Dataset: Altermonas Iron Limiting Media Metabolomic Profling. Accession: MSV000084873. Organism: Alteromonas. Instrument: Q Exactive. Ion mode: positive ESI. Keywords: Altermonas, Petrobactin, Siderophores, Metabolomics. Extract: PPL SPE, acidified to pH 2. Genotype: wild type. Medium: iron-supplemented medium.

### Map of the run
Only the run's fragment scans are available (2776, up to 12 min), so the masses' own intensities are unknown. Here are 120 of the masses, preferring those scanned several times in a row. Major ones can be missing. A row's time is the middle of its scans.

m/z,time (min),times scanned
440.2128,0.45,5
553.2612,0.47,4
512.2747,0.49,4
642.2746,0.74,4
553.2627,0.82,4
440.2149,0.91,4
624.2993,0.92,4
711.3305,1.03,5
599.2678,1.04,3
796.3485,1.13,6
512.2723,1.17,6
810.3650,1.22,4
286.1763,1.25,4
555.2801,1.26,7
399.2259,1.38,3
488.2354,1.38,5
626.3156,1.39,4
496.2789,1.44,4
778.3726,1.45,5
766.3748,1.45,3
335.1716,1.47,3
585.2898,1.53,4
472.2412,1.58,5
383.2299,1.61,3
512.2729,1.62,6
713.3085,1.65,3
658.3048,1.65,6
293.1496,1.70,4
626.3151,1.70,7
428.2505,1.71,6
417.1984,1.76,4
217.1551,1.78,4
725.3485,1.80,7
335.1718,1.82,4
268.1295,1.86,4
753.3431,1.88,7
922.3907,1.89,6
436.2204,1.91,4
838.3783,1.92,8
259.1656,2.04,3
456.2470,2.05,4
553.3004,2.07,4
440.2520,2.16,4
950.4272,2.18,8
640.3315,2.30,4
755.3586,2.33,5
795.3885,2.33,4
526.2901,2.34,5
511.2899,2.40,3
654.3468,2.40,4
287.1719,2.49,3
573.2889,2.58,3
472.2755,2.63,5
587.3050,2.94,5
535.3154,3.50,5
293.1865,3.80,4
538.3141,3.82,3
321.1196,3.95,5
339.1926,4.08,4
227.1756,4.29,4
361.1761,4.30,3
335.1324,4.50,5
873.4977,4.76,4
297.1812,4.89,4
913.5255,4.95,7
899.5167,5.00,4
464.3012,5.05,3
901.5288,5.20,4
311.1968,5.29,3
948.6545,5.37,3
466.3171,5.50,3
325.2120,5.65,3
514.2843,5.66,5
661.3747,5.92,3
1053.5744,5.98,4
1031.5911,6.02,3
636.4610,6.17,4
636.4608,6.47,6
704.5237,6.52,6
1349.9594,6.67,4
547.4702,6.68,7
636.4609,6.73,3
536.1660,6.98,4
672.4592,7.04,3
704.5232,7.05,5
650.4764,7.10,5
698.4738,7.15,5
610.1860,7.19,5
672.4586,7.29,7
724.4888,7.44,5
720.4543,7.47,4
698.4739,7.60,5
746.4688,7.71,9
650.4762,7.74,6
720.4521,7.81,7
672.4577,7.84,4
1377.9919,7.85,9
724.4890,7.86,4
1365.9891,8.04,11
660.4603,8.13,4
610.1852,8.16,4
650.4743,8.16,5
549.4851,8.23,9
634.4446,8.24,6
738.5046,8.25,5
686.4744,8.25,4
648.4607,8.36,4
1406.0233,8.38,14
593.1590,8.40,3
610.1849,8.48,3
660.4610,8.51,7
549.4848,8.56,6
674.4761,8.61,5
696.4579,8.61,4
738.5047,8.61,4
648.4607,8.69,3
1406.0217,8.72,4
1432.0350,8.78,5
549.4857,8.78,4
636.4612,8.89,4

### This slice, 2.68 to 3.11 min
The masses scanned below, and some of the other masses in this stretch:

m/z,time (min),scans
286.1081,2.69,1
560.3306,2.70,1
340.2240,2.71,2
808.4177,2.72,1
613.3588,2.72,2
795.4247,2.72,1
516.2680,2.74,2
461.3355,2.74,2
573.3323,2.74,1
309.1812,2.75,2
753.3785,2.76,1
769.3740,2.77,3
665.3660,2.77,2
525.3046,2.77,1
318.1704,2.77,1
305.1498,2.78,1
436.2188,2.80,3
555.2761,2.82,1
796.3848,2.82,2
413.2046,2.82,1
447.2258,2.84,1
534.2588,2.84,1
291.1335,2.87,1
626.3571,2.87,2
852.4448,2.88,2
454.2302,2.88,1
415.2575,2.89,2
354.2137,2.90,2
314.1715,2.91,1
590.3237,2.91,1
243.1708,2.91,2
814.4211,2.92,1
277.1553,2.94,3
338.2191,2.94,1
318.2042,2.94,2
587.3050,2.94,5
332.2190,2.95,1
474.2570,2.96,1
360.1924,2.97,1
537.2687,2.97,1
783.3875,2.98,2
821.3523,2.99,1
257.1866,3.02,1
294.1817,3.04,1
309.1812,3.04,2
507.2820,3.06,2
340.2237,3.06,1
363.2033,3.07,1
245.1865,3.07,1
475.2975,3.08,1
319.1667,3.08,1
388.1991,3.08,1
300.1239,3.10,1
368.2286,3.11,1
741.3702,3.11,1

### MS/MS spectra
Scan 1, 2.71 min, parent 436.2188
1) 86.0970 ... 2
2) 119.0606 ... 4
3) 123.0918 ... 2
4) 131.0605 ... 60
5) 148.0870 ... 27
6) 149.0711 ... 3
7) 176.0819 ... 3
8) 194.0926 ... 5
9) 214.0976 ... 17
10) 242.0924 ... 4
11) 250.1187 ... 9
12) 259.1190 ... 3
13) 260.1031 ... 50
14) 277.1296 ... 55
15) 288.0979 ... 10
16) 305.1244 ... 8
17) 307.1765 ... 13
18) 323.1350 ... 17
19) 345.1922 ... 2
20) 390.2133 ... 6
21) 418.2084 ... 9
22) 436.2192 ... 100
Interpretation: Ion C20H30N5O6+, likely [M+H]+ of C20H29N5O6; structure open. (p = 0.96). Likely class: Carboxylic acids and derivatives.
Peaks:
  436.2192: precursor
  418.2084: C20H28N5O5+ loss of H2O
  390.2133: C19H28N5O4+ loss of CH2O2
  323.1350: C14H19N4O5+
  307.1765: C15H23N4O3+
  305.1244: C14H17N4O4+
  288.0979: C14H14N3O4+
  277.1296: C13H17N4O3+
  260.1031: C13H14N3O3+
  250.1187: C12H16N3O3+
  242.0924: C13H12N3O2+
  214.0976: C12H12N3O+
  194.0926: C9H12N3O2+
  176.0819: C9H10N3O+
  149.0711: C8H9N2O+
  148.0870: C8H10N3+
  131.0605: C8H7N2+
  119.0606: C7H7N2+
  86.0970: C5H12N+

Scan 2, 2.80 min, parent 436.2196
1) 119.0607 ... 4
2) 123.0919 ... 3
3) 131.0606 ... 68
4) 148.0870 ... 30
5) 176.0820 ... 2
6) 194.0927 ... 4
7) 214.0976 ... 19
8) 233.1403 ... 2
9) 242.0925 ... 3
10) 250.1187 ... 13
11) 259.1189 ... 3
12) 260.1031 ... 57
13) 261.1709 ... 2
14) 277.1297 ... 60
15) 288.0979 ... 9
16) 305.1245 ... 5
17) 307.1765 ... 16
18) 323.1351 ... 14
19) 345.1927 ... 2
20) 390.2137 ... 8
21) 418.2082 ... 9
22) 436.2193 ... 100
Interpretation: Ion C20H30N5O6+, likely [M+H]+ of C20H29N5O6; structure open. (p = 0.96). Likely class: Carboxylic acids and derivatives.
Peaks:
  436.2193: precursor
  418.2082: C20H28N5O5+ loss of H2O
  390.2137: C19H28N5O4+ loss of CH2O2
  323.1351: C14H19N4O5+
  307.1765: C15H23N4O3+
  305.1245: C14H17N4O4+
  288.0979: C14H14N3O4+
  277.1297: C13H17N4O3+
  260.1031: C13H14N3O3+
  250.1187: C12H16N3O3+
  242.0925: C13H12N3O2+
  214.0976: C12H12N3O+
  194.0927: C9H12N3O2+
  148.0870: C8H10N3+
  131.0606: C8H7N2+
  123.0919: C7H11N2+
  119.0607: C7H7N2+

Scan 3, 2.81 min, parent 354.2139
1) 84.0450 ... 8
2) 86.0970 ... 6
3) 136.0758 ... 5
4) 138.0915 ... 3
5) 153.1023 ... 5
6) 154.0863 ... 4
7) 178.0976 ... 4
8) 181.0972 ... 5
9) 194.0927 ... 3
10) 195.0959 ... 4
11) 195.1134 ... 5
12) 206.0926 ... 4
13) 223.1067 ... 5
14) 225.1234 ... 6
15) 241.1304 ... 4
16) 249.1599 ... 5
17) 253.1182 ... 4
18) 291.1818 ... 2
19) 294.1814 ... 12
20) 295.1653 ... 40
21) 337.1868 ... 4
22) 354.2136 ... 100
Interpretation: Ion C16H28N5O4+, likely [M+H]+ of C16H27N5O4; structure open. (p = 0.86). Likely class: Carboxylic acids and derivatives.
Peaks:
  354.2136: precursor
  337.1868: C16H25N4O4+ loss of NH3
  295.1653: C15H23N2O4+ loss of CH5N3
  294.1814: C15H24N3O3+ loss of CH4N2O
  291.1818: C15H23N4O2+ loss of CH5NO2
  253.1182: C12H17N2O4+
  249.1599: C14H21N2O2+
  241.1304: C10H17N4O3+
  225.1234: C11H17N2O3+
  223.1067: C9H13N5O2+•
  206.0926: C10H12N3O2+
  195.1134: C10H15N2O2+
  194.0927: C9H12N3O2+
  181.0972: C9H13N2O2+
  178.0976: C9H12N3O+
  154.0863: C8H12NO2+
  153.1023: C8H13N2O+
  138.0915: C8H12NO+
  136.0758: C8H10NO+
  86.0970: C5H12N+
  84.0450: C4H6NO+

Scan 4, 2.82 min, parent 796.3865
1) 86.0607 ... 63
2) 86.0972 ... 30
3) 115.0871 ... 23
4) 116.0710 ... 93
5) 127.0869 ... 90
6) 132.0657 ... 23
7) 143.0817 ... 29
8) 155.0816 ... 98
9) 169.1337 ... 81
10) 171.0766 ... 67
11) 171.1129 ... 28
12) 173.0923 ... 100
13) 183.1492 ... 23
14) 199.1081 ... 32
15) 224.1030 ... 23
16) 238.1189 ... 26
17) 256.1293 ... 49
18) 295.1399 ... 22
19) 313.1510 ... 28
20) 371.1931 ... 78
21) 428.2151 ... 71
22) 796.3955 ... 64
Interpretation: Small ions: 173.0923 C7H13N2O3+, 171.1129 C8H15N2O2+, 171.0766 C7H11N2O3+, 169.1337 C9H17N2O+, 155.0816 C7H11N2O2+, 143.0817 C6H11N2O2+, 132.0657 C5H10NO3+, 127.0869 C6H11N2O+, 116.0710 C5H10NO2+, 115.0871 C5H11N2O+, 86.0972 C5H12N+, 86.0607 C4H8NO+. No formula scored well. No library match.

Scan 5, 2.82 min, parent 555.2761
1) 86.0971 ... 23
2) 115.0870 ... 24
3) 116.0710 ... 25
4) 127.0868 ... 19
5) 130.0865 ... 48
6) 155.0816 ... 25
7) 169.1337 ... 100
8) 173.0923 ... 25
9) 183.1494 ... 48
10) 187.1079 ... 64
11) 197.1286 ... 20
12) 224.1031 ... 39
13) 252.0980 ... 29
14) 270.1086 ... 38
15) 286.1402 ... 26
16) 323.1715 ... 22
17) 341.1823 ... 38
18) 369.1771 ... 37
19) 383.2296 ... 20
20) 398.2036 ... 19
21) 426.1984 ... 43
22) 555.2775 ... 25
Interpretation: Small ions: 173.0923 C7H13N2O3+, 169.1337 C9H17N2O+, 155.0816 C7H11N2O2+, 130.0865 C6H12NO2+, 127.0868 C6H11N2O+, 116.0710 C5H10NO2+, 115.0870 C5H11N2O+, 86.0971 C5H12N+. No formula scored well. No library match.

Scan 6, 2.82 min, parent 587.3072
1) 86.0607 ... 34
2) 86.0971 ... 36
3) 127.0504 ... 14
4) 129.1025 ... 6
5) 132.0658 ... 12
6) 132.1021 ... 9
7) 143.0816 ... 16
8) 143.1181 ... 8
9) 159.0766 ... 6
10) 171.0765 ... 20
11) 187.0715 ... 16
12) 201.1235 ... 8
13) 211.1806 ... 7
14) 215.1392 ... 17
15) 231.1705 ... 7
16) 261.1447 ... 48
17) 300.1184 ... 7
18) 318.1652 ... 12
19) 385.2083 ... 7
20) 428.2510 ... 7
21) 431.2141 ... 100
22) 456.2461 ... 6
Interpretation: Ion C25H43N6O10+, likely [M+H]+ of C25H42N6O10; structure open. This scan alone may not settle the call. (p = 0.78).
Peaks:
  456.2461: C20H34N5O7+
  431.2141: C18H31N4O8+
  300.1184: C12H18N3O6+
  261.1447: C11H21N2O5+
  231.1705: C11H23N2O3+
  215.1392: C10H19N2O3+
  211.1806: C12H23N2O+
  201.1235: C9H17N2O3+
  187.0715: C7H11N2O4+
  171.0765: C7H11N2O3+
  159.0766: C6H11N2O3+
  143.1181: C7H15N2O+
  143.0816: C6H11N2O2+
  132.1021: C6H14NO2+
  132.0658: C5H10NO3+
  129.1025: C6H13N2O+
  127.0504: C5H7N2O2+
  86.0971: C5H12N+
  86.0607: C4H8NO+

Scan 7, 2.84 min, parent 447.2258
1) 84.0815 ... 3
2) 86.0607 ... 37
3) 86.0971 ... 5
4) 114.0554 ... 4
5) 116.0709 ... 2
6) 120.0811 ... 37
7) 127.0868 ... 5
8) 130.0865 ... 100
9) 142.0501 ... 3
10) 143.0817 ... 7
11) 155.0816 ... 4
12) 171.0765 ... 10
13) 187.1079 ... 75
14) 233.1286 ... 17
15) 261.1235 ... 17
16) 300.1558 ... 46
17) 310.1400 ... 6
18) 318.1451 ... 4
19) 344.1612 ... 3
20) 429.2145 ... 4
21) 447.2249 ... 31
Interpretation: Small ions: 171.0765 C7H11N2O3+, 143.0817 C6H11N2O2+, 130.0865 C6H12NO2+, 127.0868 C6H11N2O+, 120.0811 C8H10N+, 86.0607 C4H8NO+. Ranked ion formulas (unconfirmed): C19H33N6NaO3P+ 0.12. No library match.

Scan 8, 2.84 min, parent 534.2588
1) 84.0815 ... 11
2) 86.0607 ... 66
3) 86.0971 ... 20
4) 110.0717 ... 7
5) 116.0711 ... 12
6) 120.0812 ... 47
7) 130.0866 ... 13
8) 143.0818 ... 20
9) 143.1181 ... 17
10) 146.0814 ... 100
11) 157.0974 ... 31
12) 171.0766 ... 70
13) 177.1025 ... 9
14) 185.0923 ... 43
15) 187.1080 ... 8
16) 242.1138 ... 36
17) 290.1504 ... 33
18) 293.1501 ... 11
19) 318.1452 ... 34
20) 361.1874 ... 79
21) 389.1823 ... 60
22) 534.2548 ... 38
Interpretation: Small ions: 171.0766 C7H11N2O3+, 157.0974 C7H13N2O2+, 146.0814 C6H12NO3+, 143.1181 C7H15N2O+, 143.0818 C6H11N2O2+, 130.0866 C6H12NO2+, 120.0812 C8H10N+, 116.0711 C5H10NO2+, 86.0971 C5H12N+, 86.0607 C4H8NO+, 84.0815 C5H10N+. No formula scored well. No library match.

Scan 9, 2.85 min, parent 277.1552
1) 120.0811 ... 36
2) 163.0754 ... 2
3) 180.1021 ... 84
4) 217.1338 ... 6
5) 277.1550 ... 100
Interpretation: The ion is C15H21N2O3+. (p = 0.99). Likely class: Carboxylic acids and derivatives.
Peaks:
  277.1550: precursor
  217.1338: C13H17N2O+ loss of C2H4O2
  180.1021: C10H14NO2+ loss of C5H7NO
  120.0811: C8H10N+

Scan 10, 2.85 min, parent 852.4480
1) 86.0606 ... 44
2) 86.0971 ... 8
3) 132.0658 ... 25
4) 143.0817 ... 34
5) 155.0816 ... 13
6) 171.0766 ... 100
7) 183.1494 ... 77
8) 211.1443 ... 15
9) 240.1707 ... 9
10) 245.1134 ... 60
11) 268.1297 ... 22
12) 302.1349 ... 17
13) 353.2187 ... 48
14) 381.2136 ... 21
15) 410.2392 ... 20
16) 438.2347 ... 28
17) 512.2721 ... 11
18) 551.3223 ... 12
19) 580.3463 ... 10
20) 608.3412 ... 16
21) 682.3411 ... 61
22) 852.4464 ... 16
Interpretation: Ion C38H62N9O13+, likely [M+H]+ of C38H61N9O13; structure open. (p = 0.79).
Peaks:
  852.4464: precursor
  682.3411: C30H48N7O11+
  302.1349: C12H20N3O6+
  245.1134: C10H17N2O5+
  240.1707: C12H22N3O2+
  211.1443: C11H19N2O2+
  183.1494: C10H19N2O+
  171.0766: C7H11N2O3+
  155.0816: C7H11N2O2+
  143.0817: C6H11N2O2+
  132.0658: C5H10NO3+
  86.0971: C5H12N+
  86.0606: C4H8NO+

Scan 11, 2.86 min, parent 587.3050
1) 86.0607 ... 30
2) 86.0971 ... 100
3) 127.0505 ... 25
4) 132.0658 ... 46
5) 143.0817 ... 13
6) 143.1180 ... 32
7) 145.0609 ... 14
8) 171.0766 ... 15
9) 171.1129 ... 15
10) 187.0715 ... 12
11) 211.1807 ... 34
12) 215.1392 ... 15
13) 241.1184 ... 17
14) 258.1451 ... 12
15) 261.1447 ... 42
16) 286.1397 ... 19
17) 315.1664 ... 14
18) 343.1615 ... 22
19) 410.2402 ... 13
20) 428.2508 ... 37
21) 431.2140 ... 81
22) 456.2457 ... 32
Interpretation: Ion C25H43N6O10+, likely [M+H]+ of C25H42N6O10; structure open. This scan alone may not settle the call. (p = 0.89).
Peaks:
  456.2457: C20H34N5O7+
  431.2140: C18H31N4O8+
  286.1397: C12H20N3O5+
  261.1447: C11H21N2O5+
  258.1451: C11H20N3O4+
  241.1184: C11H17N2O4+
  215.1392: C10H19N2O3+
  211.1807: C12H23N2O+
  187.0715: C7H11N2O4+
  171.1129: C8H15N2O2+
  171.0766: C7H11N2O3+
  145.0609: C5H9N2O3+
  143.1180: C7H15N2O+
  143.0817: C6H11N2O2+
  132.0658: C5H10NO3+
  127.0505: C5H7N2O2+
  86.0971: C5H12N+
  86.0607: C4H8NO+

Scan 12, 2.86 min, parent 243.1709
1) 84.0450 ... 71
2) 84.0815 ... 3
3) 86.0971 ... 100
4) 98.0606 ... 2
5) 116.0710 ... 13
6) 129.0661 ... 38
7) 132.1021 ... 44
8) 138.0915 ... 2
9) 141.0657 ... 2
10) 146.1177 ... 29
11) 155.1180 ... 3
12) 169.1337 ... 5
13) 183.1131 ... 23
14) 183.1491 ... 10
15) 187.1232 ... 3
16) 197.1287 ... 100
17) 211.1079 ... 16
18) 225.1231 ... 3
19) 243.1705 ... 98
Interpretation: Best ion formula, uncertain: C12H23N2O3+. (p = 0.83).
Peaks:
  243.1705: precursor
  197.1287: C10H17N2O2+ loss of C2H6O
  183.1491: C10H19N2O+ loss of C2H4O2
  183.1131: C9H15N2O2+ loss of C3H8O
  169.1337: C9H17N2O+ loss of C3H6O2
  146.1177: C7H16NO2+ loss of C5H7NO
  132.1021: C6H14NO2+
  129.0661: C5H9N2O2+
  116.0710: C5H10NO2+
  86.0971: C5H12N+
  84.0450: C4H6NO+

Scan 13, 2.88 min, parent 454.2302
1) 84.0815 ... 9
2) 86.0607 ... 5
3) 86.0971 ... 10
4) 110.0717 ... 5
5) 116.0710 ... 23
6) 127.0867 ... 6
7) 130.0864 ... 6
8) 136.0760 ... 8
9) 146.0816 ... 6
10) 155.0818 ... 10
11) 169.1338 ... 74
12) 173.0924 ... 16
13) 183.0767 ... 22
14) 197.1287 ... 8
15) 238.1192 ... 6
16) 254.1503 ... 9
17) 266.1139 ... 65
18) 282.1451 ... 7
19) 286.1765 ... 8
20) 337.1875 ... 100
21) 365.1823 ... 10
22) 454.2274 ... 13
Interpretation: Best ion formula, uncertain: C20H32N5O7+. (p = 0.83).
Peaks:
  454.2274: precursor
  365.1823: C17H25N4O5+ loss of C3H7NO2
  337.1875: C16H25N4O4+
  286.1765: C13H24N3O4+
  282.1451: C13H20N3O4+
  266.1139: C12H16N3O4+
  254.1503: C12H20N3O3+
  238.1192: C11H16N3O3+
  197.1287: C10H17N2O2+
  183.0767: C8H11N2O3+
  173.0924: C7H13N2O3+
  169.1338: C9H17N2O+
  155.0818: C7H11N2O2+
  146.0816: C6H12NO3+
  136.0760: C8H10NO+
  130.0864: C6H12NO2+
  127.0867: C6H11N2O+
  116.0710: C5H10NO2+
  110.0717: C5H8N3+
  86.0971: C5H12N+
  86.0607: C4H8NO+
  84.0815: C5H10N+

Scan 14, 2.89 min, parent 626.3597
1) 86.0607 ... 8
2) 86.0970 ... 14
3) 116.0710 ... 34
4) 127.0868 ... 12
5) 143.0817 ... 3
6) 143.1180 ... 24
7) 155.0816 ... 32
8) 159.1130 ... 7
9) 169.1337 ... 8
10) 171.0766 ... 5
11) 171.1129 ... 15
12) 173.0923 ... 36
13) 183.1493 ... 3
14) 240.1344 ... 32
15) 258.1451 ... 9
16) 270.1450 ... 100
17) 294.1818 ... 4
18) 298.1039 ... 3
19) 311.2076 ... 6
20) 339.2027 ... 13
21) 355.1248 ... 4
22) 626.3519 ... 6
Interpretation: Small ions: 173.0923 C7H13N2O3+, 171.1129 C8H15N2O2+, 171.0766 C7H11N2O3+, 169.1337 C9H17N2O+, 159.1130 C7H15N2O2+, 155.0816 C7H11N2O2+, 143.1180 C7H15N2O+, 127.0868 C6H11N2O+, 116.0710 C5H10NO2+, 86.0970 C5H12N+, 86.0607 C4H8NO+. No formula scored well. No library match.

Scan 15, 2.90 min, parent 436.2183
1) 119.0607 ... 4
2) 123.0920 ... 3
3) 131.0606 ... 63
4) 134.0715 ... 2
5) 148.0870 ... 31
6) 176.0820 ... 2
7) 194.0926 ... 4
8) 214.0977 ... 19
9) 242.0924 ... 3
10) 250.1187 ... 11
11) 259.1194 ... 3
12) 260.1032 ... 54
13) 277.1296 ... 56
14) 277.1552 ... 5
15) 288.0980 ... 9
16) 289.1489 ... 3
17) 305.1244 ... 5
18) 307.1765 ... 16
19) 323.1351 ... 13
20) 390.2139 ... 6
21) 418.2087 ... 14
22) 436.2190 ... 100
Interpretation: Ion C20H30N5O6+, likely [M+H]+ of C20H29N5O6; structure open. (p = 0.96). Likely class: Carboxylic acids and derivatives.
Peaks:
  436.2190: precursor
  418.2087: C20H28N5O5+ loss of H2O
  390.2139: C19H28N5O4+ loss of CH2O2
  323.1351: C14H19N4O5+
  307.1765: C15H23N4O3+
  305.1244: C14H17N4O4+
  288.0980: C14H14N3O4+
  277.1552: C15H21N2O3+
  277.1296: C13H17N4O3+
  260.1032: C13H14N3O3+
  259.1194: C13H15N4O2+
  250.1187: C12H16N3O3+
  242.0924: C13H12N3O2+
  214.0977: C12H12N3O+
  194.0926: C9H12N3O2+
  148.0870: C8H10N3+
  131.0606: C8H7N2+
  123.0920: C7H11N2+
  119.0607: C7H7N2+

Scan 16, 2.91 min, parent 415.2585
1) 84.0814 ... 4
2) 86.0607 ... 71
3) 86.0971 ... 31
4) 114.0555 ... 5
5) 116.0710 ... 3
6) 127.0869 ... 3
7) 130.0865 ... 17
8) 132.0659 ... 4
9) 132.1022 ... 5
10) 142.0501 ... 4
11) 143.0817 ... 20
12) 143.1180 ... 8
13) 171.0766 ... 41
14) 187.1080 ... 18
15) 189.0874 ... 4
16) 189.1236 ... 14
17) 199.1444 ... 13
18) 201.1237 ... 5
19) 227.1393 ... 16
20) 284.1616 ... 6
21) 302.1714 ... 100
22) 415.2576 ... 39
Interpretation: Small ions: 171.0766 C7H11N2O3+, 143.1180 C7H15N2O+, 143.0817 C6H11N2O2+, 130.0865 C6H12NO2+, 114.0555 C5H8NO2+, 86.0971 C5H12N+, 86.0607 C4H8NO+. No formula scored well. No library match.

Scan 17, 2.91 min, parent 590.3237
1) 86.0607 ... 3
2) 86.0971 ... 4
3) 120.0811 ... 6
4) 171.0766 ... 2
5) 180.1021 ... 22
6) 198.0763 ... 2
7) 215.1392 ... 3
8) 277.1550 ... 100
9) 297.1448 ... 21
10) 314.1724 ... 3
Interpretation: Small ions: 120.0811 C8H10N+. Ranked ion formulas (unconfirmed): C34H44N3O6+ 0.20. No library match.

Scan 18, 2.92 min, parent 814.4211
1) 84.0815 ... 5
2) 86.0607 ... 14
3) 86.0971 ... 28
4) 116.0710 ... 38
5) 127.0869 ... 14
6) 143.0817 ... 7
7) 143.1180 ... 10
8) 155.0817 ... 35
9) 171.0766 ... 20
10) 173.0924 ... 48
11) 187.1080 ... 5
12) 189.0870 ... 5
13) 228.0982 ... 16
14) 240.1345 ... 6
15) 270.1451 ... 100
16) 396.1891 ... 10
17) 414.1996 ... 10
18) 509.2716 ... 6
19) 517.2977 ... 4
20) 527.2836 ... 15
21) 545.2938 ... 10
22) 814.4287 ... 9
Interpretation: Small ions: 173.0924 C7H13N2O3+, 171.0766 C7H11N2O3+, 155.0817 C7H11N2O2+, 143.1180 C7H15N2O+, 143.0817 C6H11N2O2+, 127.0869 C6H11N2O+, 116.0710 C5H10NO2+, 86.0971 C5H12N+, 86.0607 C4H8NO+. No formula scored well. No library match.

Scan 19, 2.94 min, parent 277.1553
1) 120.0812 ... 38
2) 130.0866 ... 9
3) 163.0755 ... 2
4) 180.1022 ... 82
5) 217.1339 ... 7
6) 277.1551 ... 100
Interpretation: The ion is C15H21N2O3+. (p = 0.99). Likely class: Carboxylic acids and derivatives.
Peaks:
  277.1551: precursor
  217.1339: C13H17N2O+ loss of C2H4O2
  180.1022: C10H14NO2+ loss of C5H7NO
  130.0866: C6H12NO2+
  120.0812: C8H10N+

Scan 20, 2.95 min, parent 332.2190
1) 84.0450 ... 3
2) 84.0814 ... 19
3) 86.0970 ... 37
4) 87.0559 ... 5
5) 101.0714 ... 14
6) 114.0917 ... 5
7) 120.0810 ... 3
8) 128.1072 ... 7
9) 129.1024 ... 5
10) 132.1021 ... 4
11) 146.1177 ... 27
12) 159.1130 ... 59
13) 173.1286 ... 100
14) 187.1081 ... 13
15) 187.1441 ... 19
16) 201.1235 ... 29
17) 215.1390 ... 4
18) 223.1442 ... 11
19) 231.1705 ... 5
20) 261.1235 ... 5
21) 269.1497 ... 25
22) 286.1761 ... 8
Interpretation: Ion C15H30N3O5+, likely [M+H]+ of C15H29N3O5; structure open. (p = 0.92).
Possible structures for C15H29N3O5 [M+H]+ (probability):
  Thr-Val-Ile, CCC(C)C(NC(=O)C(NC(=O)C(N)C(C)O)C(C)C)C(=O)O (13%)
  Thr-Val-Leu, CC(C)CC(NC(=O)C(NC(=O)C(N)C(C)O)C(C)C)C(=O)O (11%)
  not listed (76%)
Peaks:
  286.1761: C13H24N3O4+ loss of C2H6O
  269.1497: C13H21N2O4+
  231.1705: C11H23N2O3+
  223.1442: C12H19N2O2+
  215.1390: C10H19N2O3+
  201.1235: C9H17N2O3+
  187.1441: C9H19N2O2+
  187.1081: C8H15N2O3+
  173.1286: C8H17N2O2+
  159.1130: C7H15N2O2+
  146.1177: C7H16NO2+
  132.1021: C6H14NO2+
  129.1024: C6H13N2O+
  128.1072: C7H14NO+
  114.0917: C6H12NO+
  101.0714: C4H9N2O+
  87.0559: C3H7N2O+
  86.0970: C5H12N+
  84.0814: C5H10N+

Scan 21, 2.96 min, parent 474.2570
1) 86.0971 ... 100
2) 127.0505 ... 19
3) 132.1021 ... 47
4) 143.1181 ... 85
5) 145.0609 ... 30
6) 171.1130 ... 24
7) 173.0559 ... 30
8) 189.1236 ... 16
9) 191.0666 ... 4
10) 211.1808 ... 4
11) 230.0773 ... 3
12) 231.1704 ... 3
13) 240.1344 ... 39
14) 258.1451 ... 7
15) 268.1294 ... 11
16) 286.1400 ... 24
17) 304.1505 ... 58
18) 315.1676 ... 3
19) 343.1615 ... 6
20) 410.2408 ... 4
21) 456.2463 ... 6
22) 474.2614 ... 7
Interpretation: Ion C20H36N5O8+, likely [M+H]+ of C20H35N5O8; structure open. (p = 0.99).
Peaks:
  474.2614: precursor
  456.2463: C20H34N5O7+ loss of H2O
  343.1615: C14H23N4O6+
  304.1505: C12H22N3O6+
  286.1400: C12H20N3O5+
  268.1294: C12H18N3O4+
  258.1451: C11H20N3O4+
  240.1344: C11H18N3O3+
  211.1808: C12H23N2O+
  191.0666: C6H11N2O5+
  189.1236: C8H17N2O3+
  173.0559: C6H9N2O4+
  171.1130: C8H15N2O2+
  145.0609: C5H9N2O3+
  143.1181: C7H15N2O+
  132.1021: C6H14NO2+
  127.0505: C5H7N2O2+
  86.0971: C5H12N+

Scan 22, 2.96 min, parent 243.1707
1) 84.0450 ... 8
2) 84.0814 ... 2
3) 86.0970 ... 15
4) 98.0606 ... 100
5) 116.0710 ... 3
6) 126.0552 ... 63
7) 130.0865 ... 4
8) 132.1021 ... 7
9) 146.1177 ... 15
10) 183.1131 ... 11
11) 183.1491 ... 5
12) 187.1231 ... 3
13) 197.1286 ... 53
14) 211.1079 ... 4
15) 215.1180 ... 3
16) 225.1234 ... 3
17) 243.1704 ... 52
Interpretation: Ion C12H23N2O3+, likely [M+H]+ of C12H22N2O3; structure open. (p = 0.85). Likely class: Carboxylic acids and derivatives.
Peaks:
  243.1704: precursor
  197.1286: C10H17N2O2+ loss of C2H6O
  183.1491: C10H19N2O+ loss of C2H4O2
  183.1131: C9H15N2O2+ loss of C3H8O
  146.1177: C7H16NO2+ loss of C5H7NO
  132.1021: C6H14NO2+
  130.0865: C6H12NO2+
  126.0552: C6H8NO2+
  98.0606: C5H8NO+
  86.0970: C5H12N+
  84.0450: C4H6NO+

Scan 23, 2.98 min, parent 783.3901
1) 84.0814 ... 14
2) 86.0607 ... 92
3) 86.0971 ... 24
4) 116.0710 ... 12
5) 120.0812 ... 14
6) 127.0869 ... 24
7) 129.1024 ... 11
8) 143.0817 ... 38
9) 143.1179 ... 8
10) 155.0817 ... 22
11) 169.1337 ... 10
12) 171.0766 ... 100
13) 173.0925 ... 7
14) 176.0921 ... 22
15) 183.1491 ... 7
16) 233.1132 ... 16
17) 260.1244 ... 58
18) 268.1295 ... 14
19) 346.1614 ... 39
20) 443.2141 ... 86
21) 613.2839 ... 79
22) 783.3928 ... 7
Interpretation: Small ions: 173.0925 C7H13N2O3+, 171.0766 C7H11N2O3+, 169.1337 C9H17N2O+, 155.0817 C7H11N2O2+, 143.1179 C7H15N2O+, 143.0817 C6H11N2O2+, 129.1024 C6H13N2O+, 127.0869 C6H11N2O+, 120.0812 C8H10N+, 116.0710 C5H10NO2+, 86.0971 C5H12N+, 86.0607 C4H8NO+, 84.0814 C5H10N+. No formula scored well. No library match.

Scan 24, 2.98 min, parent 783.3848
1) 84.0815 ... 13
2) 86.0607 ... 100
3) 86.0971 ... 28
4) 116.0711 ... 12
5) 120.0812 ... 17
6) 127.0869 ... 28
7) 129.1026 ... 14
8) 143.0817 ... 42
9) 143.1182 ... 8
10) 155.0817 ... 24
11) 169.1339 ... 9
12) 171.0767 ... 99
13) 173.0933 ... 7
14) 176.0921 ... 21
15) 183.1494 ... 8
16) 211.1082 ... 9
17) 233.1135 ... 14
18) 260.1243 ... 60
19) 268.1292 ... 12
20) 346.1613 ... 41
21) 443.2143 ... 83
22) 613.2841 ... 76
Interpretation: Small ions: 171.0767 C7H11N2O3+, 169.1339 C9H17N2O+, 155.0817 C7H11N2O2+, 143.1182 C7H15N2O+, 143.0817 C6H11N2O2+, 129.1026 C6H13N2O+, 127.0869 C6H11N2O+, 120.0812 C8H10N+, 116.0711 C5H10NO2+, 86.0971 C5H12N+, 86.0607 C4H8NO+, 84.0815 C5H10N+. No formula scored well. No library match.

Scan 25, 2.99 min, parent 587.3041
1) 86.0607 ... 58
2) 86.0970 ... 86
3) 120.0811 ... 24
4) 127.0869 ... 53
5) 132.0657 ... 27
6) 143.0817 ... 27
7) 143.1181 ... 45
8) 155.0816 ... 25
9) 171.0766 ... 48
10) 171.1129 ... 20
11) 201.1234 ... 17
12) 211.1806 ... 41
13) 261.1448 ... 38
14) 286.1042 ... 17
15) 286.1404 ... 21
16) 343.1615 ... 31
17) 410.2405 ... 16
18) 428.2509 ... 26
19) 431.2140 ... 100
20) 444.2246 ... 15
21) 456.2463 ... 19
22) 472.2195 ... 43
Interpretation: Ion C25H43N6O10+, likely [M+H]+ of C25H42N6O10; structure open. (p = 0.73).
Peaks:
  456.2463: C20H34N5O7+
  431.2140: C18H31N4O8+
  286.1404: C12H20N3O5+
  286.1042: C11H16N3O6+
  261.1448: C11H21N2O5+
  211.1806: C12H23N2O+
  201.1234: C9H17N2O3+
  171.1129: C8H15N2O2+
  171.0766: C7H11N2O3+
  155.0816: C7H11N2O2+
  143.1181: C7H15N2O+
  143.0817: C6H11N2O2+
  132.0657: C5H10NO3+
  127.0869: C6H11N2O+
  120.0811: C8H10N+
  86.0970: C5H12N+
  86.0607: C4H8NO+

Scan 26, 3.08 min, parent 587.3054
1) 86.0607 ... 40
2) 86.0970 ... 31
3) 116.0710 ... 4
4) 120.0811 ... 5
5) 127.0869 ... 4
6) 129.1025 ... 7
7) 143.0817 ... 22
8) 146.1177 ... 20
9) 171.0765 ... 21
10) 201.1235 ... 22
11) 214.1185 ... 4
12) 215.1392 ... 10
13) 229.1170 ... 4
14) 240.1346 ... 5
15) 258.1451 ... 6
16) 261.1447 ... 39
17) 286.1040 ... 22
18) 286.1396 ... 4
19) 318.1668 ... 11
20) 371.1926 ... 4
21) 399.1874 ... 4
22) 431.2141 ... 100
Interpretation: Ion C25H43N6O10+, likely [M+H]+ of C25H42N6O10; structure open. (p = 0.75).
Peaks:
  431.2141: C18H31N4O8+
  399.1874: C17H27N4O7+
  318.1668: C13H24N3O6+
  286.1040: C11H16N3O6+
  261.1447: C11H21N2O5+
  258.1451: C11H20N3O4+
  240.1346: C11H18N3O3+
  215.1392: C10H19N2O3+
  214.1185: C9H16N3O3+
  201.1235: C9H17N2O3+
  171.0765: C7H11N2O3+
  146.1177: C7H16NO2+
  143.0817: C6H11N2O2+
  129.1025: C6H13N2O+
  127.0869: C6H11N2O+
  120.0811: C8H10N+
  116.0710: C5H10NO2+
  86.0970: C5H12N+
  86.0607: C4H8NO+

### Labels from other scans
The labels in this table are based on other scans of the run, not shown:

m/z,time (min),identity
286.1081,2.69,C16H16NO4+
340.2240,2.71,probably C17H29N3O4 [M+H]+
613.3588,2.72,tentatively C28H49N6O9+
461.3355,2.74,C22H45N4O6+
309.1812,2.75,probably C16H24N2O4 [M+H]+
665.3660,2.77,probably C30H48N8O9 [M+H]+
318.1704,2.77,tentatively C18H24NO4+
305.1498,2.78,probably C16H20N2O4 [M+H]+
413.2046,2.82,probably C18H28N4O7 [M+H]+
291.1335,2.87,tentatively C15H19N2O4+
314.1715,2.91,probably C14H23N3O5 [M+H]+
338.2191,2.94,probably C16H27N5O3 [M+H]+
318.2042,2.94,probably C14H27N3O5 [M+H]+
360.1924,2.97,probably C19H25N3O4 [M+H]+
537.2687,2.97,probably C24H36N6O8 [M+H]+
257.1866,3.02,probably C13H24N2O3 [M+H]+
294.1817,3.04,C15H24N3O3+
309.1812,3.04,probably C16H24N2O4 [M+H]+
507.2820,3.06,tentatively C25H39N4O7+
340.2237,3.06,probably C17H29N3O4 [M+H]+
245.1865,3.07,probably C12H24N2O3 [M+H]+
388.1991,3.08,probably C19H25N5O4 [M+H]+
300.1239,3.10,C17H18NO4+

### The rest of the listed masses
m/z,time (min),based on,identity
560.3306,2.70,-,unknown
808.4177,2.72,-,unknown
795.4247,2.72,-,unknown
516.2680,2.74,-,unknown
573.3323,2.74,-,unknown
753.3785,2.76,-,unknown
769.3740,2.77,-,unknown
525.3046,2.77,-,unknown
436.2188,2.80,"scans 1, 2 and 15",probably C20H29N5O6 [M+H]+
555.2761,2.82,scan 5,unknown
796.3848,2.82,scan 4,unknown
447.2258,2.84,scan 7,unknown
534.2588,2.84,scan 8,unknown
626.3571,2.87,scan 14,unknown
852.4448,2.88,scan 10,probably C38H61N9O13 [M+H]+
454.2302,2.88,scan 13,tentatively C20H32N5O7+
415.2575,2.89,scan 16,unknown
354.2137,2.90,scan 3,probably C16H27N5O4 [M+H]+
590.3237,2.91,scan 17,unknown
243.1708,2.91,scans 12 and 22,probably C12H22N2O3 [M+H]+
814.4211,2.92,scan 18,unknown
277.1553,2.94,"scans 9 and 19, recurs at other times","C15H21N2O3+ (perhaps background, or a peak's tail)"
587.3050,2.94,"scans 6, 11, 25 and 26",probably C25H42N6O10 [M+H]+
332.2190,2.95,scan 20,probably C15H29N3O5 [M+H]+
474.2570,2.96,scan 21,probably C20H35N5O8 [M+H]+
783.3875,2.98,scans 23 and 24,unknown
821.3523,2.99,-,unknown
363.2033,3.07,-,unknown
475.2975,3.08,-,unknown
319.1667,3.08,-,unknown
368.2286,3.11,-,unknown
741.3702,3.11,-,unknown